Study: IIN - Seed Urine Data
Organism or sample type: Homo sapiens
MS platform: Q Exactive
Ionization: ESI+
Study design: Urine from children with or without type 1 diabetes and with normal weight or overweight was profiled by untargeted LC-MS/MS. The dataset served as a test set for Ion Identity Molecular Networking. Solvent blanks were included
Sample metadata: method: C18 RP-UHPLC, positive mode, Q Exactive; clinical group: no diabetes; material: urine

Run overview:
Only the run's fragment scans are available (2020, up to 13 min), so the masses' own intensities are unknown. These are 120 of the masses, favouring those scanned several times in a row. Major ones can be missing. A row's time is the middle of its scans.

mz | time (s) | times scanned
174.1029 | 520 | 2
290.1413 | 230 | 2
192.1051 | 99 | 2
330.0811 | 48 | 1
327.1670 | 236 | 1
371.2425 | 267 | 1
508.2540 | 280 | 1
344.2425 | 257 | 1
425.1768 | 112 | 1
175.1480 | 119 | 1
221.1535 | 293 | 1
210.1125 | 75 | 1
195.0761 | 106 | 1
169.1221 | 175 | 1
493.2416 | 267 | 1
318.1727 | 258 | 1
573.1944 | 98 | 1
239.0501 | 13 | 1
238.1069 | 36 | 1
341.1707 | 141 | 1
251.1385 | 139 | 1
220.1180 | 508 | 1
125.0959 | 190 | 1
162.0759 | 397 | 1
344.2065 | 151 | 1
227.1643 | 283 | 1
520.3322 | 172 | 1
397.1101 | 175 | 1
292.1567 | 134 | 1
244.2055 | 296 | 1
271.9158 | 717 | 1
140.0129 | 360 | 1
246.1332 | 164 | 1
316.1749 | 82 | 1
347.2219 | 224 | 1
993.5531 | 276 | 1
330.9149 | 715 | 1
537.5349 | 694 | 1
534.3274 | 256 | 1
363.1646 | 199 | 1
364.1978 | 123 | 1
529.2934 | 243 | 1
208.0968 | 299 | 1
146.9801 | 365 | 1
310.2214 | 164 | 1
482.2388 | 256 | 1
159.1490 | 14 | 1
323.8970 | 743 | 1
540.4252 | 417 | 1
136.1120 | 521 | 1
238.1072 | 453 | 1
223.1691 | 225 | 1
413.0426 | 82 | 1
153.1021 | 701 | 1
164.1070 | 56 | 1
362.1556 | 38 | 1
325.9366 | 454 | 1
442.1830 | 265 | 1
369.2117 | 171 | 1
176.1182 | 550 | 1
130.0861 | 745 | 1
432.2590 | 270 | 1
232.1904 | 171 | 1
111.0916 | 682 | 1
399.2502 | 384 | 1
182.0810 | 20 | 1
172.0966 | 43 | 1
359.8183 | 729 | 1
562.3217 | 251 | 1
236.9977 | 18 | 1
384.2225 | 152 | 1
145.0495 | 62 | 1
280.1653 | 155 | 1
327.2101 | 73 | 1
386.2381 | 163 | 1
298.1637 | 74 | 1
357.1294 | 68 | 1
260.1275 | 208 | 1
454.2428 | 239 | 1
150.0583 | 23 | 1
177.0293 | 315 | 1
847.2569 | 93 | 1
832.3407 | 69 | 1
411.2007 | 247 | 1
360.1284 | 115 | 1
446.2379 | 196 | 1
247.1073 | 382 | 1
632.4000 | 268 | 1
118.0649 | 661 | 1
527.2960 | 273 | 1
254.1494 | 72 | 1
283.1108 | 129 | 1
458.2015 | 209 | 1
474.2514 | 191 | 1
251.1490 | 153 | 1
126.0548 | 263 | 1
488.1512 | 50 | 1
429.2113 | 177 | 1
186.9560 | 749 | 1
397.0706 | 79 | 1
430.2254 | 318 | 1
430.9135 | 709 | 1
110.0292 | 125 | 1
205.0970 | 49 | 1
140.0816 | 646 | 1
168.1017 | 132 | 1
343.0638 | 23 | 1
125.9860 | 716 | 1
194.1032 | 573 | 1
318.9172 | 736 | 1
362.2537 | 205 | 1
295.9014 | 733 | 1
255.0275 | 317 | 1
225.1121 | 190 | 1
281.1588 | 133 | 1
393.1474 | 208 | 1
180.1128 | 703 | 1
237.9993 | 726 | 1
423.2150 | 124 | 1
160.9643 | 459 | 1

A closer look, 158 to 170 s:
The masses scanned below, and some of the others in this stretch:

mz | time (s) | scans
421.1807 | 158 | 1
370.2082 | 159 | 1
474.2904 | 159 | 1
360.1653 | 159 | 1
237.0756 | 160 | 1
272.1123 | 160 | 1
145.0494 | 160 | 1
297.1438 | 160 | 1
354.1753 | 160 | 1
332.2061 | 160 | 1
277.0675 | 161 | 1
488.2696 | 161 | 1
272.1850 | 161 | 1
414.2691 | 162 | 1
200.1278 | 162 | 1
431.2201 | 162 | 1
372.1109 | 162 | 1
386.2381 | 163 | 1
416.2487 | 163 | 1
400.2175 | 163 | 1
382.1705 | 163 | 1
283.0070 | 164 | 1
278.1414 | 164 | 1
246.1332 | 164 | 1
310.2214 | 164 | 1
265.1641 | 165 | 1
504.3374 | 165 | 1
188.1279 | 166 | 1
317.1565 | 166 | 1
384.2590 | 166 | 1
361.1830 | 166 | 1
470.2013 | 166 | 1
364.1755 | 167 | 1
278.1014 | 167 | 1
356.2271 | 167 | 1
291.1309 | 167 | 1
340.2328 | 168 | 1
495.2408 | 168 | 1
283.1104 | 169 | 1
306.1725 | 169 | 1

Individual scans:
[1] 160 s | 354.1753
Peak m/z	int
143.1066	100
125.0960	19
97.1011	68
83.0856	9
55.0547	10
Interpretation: Ion C14H28NO9+, likely [M+NH4]+ of C14H24O9; structure open. Confidence 0.99.
Peak formulas, by exact mass:
  55.0547: C4H7+
  83.0856: C6H11+
  97.1011: C7H13+
  125.0960: C8H13O+
  143.1066: C8H15O2+

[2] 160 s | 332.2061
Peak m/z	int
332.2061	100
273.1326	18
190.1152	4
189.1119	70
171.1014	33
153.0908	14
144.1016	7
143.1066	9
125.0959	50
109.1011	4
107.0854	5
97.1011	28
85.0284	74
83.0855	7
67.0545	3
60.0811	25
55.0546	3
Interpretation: Lipid: CAR 9:1;O2 (C16H29NO6, [M+H]+).
Peak formulas, by exact mass:
  55.0546: C4H7+
  60.0811: C3H10N+
  67.0545: C5H7+
  83.0855: C6H11+
  85.0284: C4H5O2+
  97.1011: C7H13+
  107.0854: C8H11+
  109.1011: C8H13+
  125.0959: C8H13O+
  143.1066: C8H15O2+
  144.1016: C7H14NO2+
  153.0908: C9H13O2+
  171.1014: C9H15O3+
  189.1119: C9H17O4+
  273.1326: C13H21O6+ loss of C3H9N
  332.2061: precursor

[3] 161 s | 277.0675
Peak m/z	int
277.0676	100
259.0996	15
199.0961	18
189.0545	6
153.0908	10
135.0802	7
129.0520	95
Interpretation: Best ion formula, uncertain: C12H14NaO6+. This ion alone may not settle the call. Confidence 0.72.
Peak formulas, by exact mass:
  129.0520: C4H10NaO3+
  135.0802: C9H11O+
  153.0908: C9H13O2+
  189.0545: C11H9O3+
  277.0676: precursor

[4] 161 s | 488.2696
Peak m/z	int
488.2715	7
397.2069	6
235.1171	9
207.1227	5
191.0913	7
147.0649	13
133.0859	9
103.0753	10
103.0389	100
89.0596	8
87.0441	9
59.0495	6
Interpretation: Ion C20H42NO12+, likely [M+NH4]+ of C20H38O12; structure open. Confidence 0.90. Class: Carboxylic acids and derivatives.
Ranked candidates for C20H38O12 [M+NH4]+:
  15% CCOC(=O)COCCOCCOCCOCCOCCOCCOCCOCC(=O)O (in silico)
  13% COC(=O)CCOCCOCCOCCOCCOCCOCCOCCOCC(=O)O
  4% COC(=O)COCCOCCOCCOCCOCCOCCOCCOCC(=O)OC
  3% CC(=O)OCCOCCOCCOCCOCCOCCOCCOCCOCC(=O)O
  65% something else
Peak formulas, by exact mass:
  59.0495: C3H7O+
  87.0441: C4H7O2+
  89.0596: C4H9O2+
  103.0389: C4H7O3+
  103.0753: C5H11O2+
  133.0859: C6H13O3+
  147.0649: C6H11O4+
  191.0913: C8H15O5+
  207.1227: C9H19O5+
  235.1171: C10H19O6+
  397.2069: C17H33O10+ loss of C3H9NO2
  488.2715: precursor

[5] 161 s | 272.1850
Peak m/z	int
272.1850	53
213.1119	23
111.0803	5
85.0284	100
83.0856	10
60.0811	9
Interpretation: [M+H]+ of CAR 7:1, C14H25NO4 (rule-based lipid annotation).
Peak formulas, by exact mass:
  60.0811: C3H10N+
  83.0856: C6H11+
  85.0284: C4H5O2+
  111.0803: C7H11O+
  213.1119: C11H17O4+ loss of C3H9N
  272.1850: precursor

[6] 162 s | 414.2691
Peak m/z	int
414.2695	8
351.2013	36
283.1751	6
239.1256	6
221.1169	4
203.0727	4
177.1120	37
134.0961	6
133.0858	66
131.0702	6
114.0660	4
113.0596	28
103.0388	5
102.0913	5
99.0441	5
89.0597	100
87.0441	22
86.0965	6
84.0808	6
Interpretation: Composition C18H40NO9+; not identified further. This ion alone may not settle the call. Confidence 0.95.
Peak formulas, by exact mass:
  84.0808: C5H10N+
  86.0965: C5H12N+
  87.0441: C4H7O2+
  89.0597: C4H9O2+
  99.0441: C5H7O2+
  102.0913: C5H12NO+
  103.0388: C4H7O3+
  113.0596: C6H9O2+
  131.0702: C6H11O3+
  133.0858: C6H13O3+
  134.0961: C9H12N+
  177.1120: C8H17O4+
  221.1169: C13H17O3+
  283.1751: C12H27O7+
  351.2013: C16H31O8+
  414.2695: precursor

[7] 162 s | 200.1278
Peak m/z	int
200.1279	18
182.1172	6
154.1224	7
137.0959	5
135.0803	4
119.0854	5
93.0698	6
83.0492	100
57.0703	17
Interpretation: Composition C10H18NO3+; not identified further. Confidence 1.00.
Peak formulas, by exact mass:
  57.0703: C4H9+
  83.0492: C5H7O+
  93.0698: C7H9+
  119.0854: C9H11+
  135.0803: C9H11O+
  137.0959: C9H13O+ loss of CH5NO2
  154.1224: C9H16NO+ loss of CH2O2
  182.1172: C10H16NO2+ loss of H2O
  200.1279: precursor

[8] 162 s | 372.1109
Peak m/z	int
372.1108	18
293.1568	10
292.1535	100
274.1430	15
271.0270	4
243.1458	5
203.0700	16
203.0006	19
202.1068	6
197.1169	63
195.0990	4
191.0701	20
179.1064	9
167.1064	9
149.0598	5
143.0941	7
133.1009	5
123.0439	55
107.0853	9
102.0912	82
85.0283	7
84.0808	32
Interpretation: Ion C16H22NO7S+, likely [M+H]+ of C16H21NO7S; structure open. Confidence 0.76.
Ranked candidates for C16H21NO7S [M+H]+:
  40% O=C(CCC=Cc1ccc(O)c(OS(=O)(=O)O)c1)N1CCC(O)CC1
  60% something else
Peak formulas, by exact mass:
  84.0808: C5H10N+
  85.0283: C4H5O2+
  102.0912: C5H12NO+
  107.0853: C8H11+
  123.0439: C7H7O2+
  133.1009: C10H13+
  149.0598: C9H9O2+
  167.1064: C10H15O2+
  179.1064: C11H15O2+
  191.0701: C11H11O3+
  197.1169: C11H17O3+
  202.1068: C9H16NO4+
  203.0006: C7H7O5S+
  203.0700: C12H11O3+
  271.0270: C11H11O6S+
  274.1430: C16H20NO3+ loss of H2O4S
  292.1535: C16H22NO4+ loss of SO3
  372.1108: precursor

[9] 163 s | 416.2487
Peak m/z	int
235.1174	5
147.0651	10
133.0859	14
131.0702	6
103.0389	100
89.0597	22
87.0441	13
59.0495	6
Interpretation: Likely magnesium adduct ion: MgC17H36N4O6+. Confidence 0.54.

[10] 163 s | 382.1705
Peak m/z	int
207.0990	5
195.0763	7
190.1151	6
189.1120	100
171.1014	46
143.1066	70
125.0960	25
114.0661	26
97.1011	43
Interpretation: Ion C15H28NO10+, likely [M+NH4]+ of C15H24O10; structure open. Confidence 0.97.
Peak formulas, by exact mass:
  97.1011: C7H13+
  125.0960: C8H13O+
  143.1066: C8H15O2+
  171.1014: C9H15O3+
  189.1120: C9H17O4+

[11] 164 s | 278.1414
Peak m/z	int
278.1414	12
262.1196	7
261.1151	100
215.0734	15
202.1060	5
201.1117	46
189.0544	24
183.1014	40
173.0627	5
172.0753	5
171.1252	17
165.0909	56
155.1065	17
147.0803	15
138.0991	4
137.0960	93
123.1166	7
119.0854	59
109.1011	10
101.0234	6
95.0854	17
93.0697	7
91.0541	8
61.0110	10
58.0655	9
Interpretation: Composition C12H24NO4S+; not identified further. Confidence 0.99.
Peak formulas, by exact mass:
  61.0110: C2H5S+
  91.0541: C7H7+
  93.0697: C7H9+
  95.0854: C7H11+
  101.0234: C4H5O3+
  109.1011: C8H13+
  119.0854: C9H11+
  123.1166: C9H15+
  137.0960: C9H13O+
  147.0803: C10H11O+
  155.1065: C9H15O2+
  165.0909: C10H13O2+
  173.0627: C8H13O2S+
  183.1014: C10H15O3+
  201.1117: C10H17O4+ loss of C2H7NS
  215.0734: C10H15O3S+
  261.1151: C12H21O4S+ loss of NH3
  278.1414: precursor

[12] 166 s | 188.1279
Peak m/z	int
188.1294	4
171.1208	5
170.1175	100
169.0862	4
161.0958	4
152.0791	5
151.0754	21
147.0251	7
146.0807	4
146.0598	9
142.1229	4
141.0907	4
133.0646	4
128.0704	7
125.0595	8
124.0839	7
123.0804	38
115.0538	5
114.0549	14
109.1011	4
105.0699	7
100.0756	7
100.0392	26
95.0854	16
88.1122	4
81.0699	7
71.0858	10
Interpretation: Ion C9H18NO3+, likely [M+H]+ of C9H17NO3; structure open. Confidence 0.96.
Peak formulas, by exact mass:
  71.0858: C5H11+
  81.0699: C6H9+
  88.1122: C5H14N+
  95.0854: C7H11+ loss of C2H7NO3
  100.0392: C4H6NO2+ loss of C5H12O
  100.0756: C5H10NO+ loss of C4H8O2
  105.0699: C8H9+
  109.1011: C8H13+ loss of CH5NO3
  114.0549: C5H8NO2+ loss of C4H10O
  123.0804: C8H11O+
  125.0595: C7H9O2+
  128.0704: C6H10NO2+ loss of C3H8O
  141.0907: C8H13O2+ loss of CH5NO
  142.1229: C8H16NO+ loss of CH2O2
  146.0807: C6H12NO3+ loss of C3H6
  170.1175: C9H16NO2+ loss of H2O
  188.1294: precursor

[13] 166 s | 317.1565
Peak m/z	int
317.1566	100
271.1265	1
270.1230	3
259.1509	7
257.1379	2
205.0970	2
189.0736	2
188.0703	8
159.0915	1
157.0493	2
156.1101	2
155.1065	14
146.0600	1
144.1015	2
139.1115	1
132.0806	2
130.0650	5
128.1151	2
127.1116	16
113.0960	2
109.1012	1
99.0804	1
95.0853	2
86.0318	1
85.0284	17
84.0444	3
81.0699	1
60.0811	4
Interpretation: Tentative formulas, best first: C11H21N6O5+, score 0.12. Small ions: 159.0915 C10H11N2+, 155.1065 C9H15O2+, 139.1115 C9H15O+, 132.0806 C9H10N+, 130.0650 C9H8N+, 127.1116 C8H15O+, 113.0960 C7H13O+, 109.1012 C8H13+, 99.0804 C6H11O+, 95.0853 C7H11+, 85.0284 C4H5O2+, 84.0444 C4H6NO+, 81.0699 C6H9+, 60.0811 C3H10N+.

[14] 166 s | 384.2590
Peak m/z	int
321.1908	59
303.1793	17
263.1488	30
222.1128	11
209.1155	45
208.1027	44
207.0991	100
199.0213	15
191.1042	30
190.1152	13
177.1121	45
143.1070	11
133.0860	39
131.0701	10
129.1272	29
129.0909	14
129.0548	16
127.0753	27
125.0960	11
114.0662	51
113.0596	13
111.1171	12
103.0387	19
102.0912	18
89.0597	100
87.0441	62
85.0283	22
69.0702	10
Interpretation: Small ions: 143.1070 C8H15O2+, 133.0860 C6H13O3+, 131.0701 C6H11O3+, 129.1272 C8H17O+, 129.0909 C7H13O2+, 129.0548 C6H9O3+, 127.0753 C7H11O2+, 125.0960 C8H13O+, 114.0662 C4H8N3O+, 113.0596 C6H9O2+, 111.1171 C8H15+, 103.0387 C4H7O3+, 102.0912 C5H12NO+, 89.0597 C4H9O2+, 87.0441 C4H7O2+, 85.0283 C4H5O2+, 69.0702 C5H9+.

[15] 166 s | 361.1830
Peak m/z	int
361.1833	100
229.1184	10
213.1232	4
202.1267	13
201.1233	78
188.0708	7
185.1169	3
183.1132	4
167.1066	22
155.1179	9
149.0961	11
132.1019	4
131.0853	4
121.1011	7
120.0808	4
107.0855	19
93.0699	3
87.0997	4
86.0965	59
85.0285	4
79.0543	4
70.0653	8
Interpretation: Tentative formulas, best first: C13H25N6O6+, score 0.12. Small ions: 155.1179 C8H15N2O+, 149.0961 C10H13O+, 131.0853 C10H11+, 121.1011 C9H13+, 107.0855 C8H11+, 86.0965 C5H12N+, 79.0543 C6H7+, 70.0653 C4H8N+.

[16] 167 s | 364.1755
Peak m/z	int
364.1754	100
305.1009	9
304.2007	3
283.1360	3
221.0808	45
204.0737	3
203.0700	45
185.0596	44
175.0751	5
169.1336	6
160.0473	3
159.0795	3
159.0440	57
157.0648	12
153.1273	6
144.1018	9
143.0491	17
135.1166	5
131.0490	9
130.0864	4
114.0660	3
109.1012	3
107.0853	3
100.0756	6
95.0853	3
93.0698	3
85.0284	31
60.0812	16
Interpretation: Best ion formula, uncertain: C19H26NO6+. Confidence 0.67.
Ranked candidates for C19H25NO6 [M+H]+:
  17% C[N+](C)(C)CC(CC(=O)[O-])OC(=O)CCCC1OC(=O)c2ccccc21 (in silico)
  83% something else
Peak formulas, by exact mass:
  60.0812: C3H10N+
  85.0284: C4H5O2+
  93.0698: C7H9+
  95.0853: C7H11+
  100.0756: C5H10NO+
  107.0853: C8H11+
  109.1012: C8H13+
  130.0864: C6H12NO2+
  131.0490: C9H7O+
  135.1166: C10H15+
  143.0491: C10H7O+
  144.1018: C7H14NO2+
  153.1273: C10H17O+
  157.0648: C11H9O+
  159.0440: C10H7O2+
  159.0795: C11H11O+
  175.0751: C11H11O2+
  185.0596: C12H9O2+
  203.0700: C12H11O3+
  221.0808: C12H13O4+
  305.1009: C16H17O6+ loss of C3H9N
  364.1754: precursor

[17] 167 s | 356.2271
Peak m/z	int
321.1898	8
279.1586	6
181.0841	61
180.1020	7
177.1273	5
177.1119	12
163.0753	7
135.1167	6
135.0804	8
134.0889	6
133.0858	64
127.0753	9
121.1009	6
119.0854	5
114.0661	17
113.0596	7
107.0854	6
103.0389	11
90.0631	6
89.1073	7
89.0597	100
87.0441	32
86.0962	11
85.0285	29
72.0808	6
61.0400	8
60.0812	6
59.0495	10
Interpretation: Small ions: 135.1167 C10H15+, 135.0804 C9H11O+, 133.0858 C6H13O3+, 127.0753 C7H11O2+, 121.1009 C9H13+, 119.0854 C9H11+, 114.0661 C4H8N3O+, 113.0596 C6H9O2+, 107.0854 C8H11+, 103.0389 C4H7O3+, 89.1073 C4H13N2+, 89.0597 C4H9O2+, 87.0441 C4H7O2+, 86.0962 C5H12N+, 85.0285 C4H5O2+, 72.0808 C4H10N+, 60.0812 C3H10N+, 59.0495 C3H7O+.

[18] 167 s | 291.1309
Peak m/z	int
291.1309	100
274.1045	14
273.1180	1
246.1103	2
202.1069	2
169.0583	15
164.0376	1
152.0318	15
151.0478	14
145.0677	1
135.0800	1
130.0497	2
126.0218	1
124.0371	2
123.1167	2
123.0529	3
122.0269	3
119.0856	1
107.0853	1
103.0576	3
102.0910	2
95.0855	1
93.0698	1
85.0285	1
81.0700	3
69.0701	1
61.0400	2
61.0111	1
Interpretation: Ion C13H20N2NaO4+, likely [M+Na]+ of C13H20N2O4; structure open. Confidence 0.91. Class: Carboxylic acids and derivatives.
Peak formulas, by exact mass:
  69.0701: C5H9+
  81.0700: C6H9+
  85.0285: C4H5O2+
  93.0698: C7H9+
  95.0855: C7H11+
  102.0910: C5H12NO+
  107.0853: C8H11+
  119.0856: C9H11+
  123.0529: C4H8N2NaO+
  123.1167: C9H15+
  124.0371: C4H7NNaO2+
  130.0497: C5H8NO3+
  135.0800: C9H11O+
  151.0478: C5H8N2NaO2+
  152.0318: C5H7NNaO3+
  169.0583: C5H10N2NaO3+
  202.1069: C9H16NO4+ loss of C4H4NNa
  246.1103: C12H17NNaO3+ loss of CH3NO
  274.1045: C13H17NNaO4+ loss of NH3
  291.1309: precursor

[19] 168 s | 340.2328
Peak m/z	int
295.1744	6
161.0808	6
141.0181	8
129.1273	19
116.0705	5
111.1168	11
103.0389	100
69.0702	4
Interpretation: Best ion formula, uncertain: C15H34NO7+. This ion alone may not settle the call. Confidence 0.65.
Peak formulas, by exact mass:
  69.0702: C5H9+
  103.0389: C4H7O3+
  111.1168: C8H15+
  116.0705: C5H10NO2+
  129.1273: C8H17O+
  141.0181: C6H5O4+
  161.0808: C7H13O4+
  295.1744: C13H27O7+ loss of C2H7N

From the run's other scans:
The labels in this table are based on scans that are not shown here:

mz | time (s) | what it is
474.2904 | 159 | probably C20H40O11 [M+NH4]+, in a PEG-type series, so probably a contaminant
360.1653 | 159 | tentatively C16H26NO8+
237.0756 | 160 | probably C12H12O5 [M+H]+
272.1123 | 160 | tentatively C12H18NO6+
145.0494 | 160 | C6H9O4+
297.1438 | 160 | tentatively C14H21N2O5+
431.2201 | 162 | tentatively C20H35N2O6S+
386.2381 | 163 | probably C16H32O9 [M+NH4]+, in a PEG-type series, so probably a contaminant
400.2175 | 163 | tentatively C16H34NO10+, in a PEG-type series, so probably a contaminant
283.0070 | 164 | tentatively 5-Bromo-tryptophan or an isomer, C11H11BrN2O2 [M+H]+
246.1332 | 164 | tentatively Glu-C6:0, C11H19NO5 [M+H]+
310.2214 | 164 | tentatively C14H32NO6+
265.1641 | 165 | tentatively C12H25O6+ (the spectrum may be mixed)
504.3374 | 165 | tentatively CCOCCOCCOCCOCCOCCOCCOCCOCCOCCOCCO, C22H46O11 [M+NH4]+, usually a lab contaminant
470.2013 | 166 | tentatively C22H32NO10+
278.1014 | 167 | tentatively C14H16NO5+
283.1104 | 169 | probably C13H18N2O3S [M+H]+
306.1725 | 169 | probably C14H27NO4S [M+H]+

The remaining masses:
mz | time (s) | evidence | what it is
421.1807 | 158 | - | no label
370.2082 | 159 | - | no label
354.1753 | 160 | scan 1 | probably C14H24O9 [M+NH4]+
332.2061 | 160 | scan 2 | CAR 9:1;O2, C16H29NO6 [M+H]+
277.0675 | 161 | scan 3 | tentatively C12H14NaO6+
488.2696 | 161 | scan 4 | probably C20H38O12 [M+NH4]+, in a PEG-type series, so probably a contaminant
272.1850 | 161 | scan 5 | CAR 7:1, C14H25NO4 [M+H]+
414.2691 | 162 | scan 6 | probably C18H40NO9+, in a PEG-type series, so probably a contaminant
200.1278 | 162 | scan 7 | C10H18NO3+
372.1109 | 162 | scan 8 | probably C16H21NO7S [M+H]+
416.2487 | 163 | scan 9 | probably a magnesium adduct ion
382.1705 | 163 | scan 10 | probably C15H24O10 [M+NH4]+
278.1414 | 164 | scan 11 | C12H24NO4S+
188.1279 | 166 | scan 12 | probably C9H17NO3 [M+H]+
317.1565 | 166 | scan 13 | no label
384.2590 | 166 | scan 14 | no label
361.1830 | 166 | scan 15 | no label
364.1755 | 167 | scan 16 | tentatively C19H26NO6+
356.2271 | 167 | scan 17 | no label
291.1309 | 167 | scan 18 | probably C13H20N2O4 [M+Na]+
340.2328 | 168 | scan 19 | tentatively C15H34NO7+
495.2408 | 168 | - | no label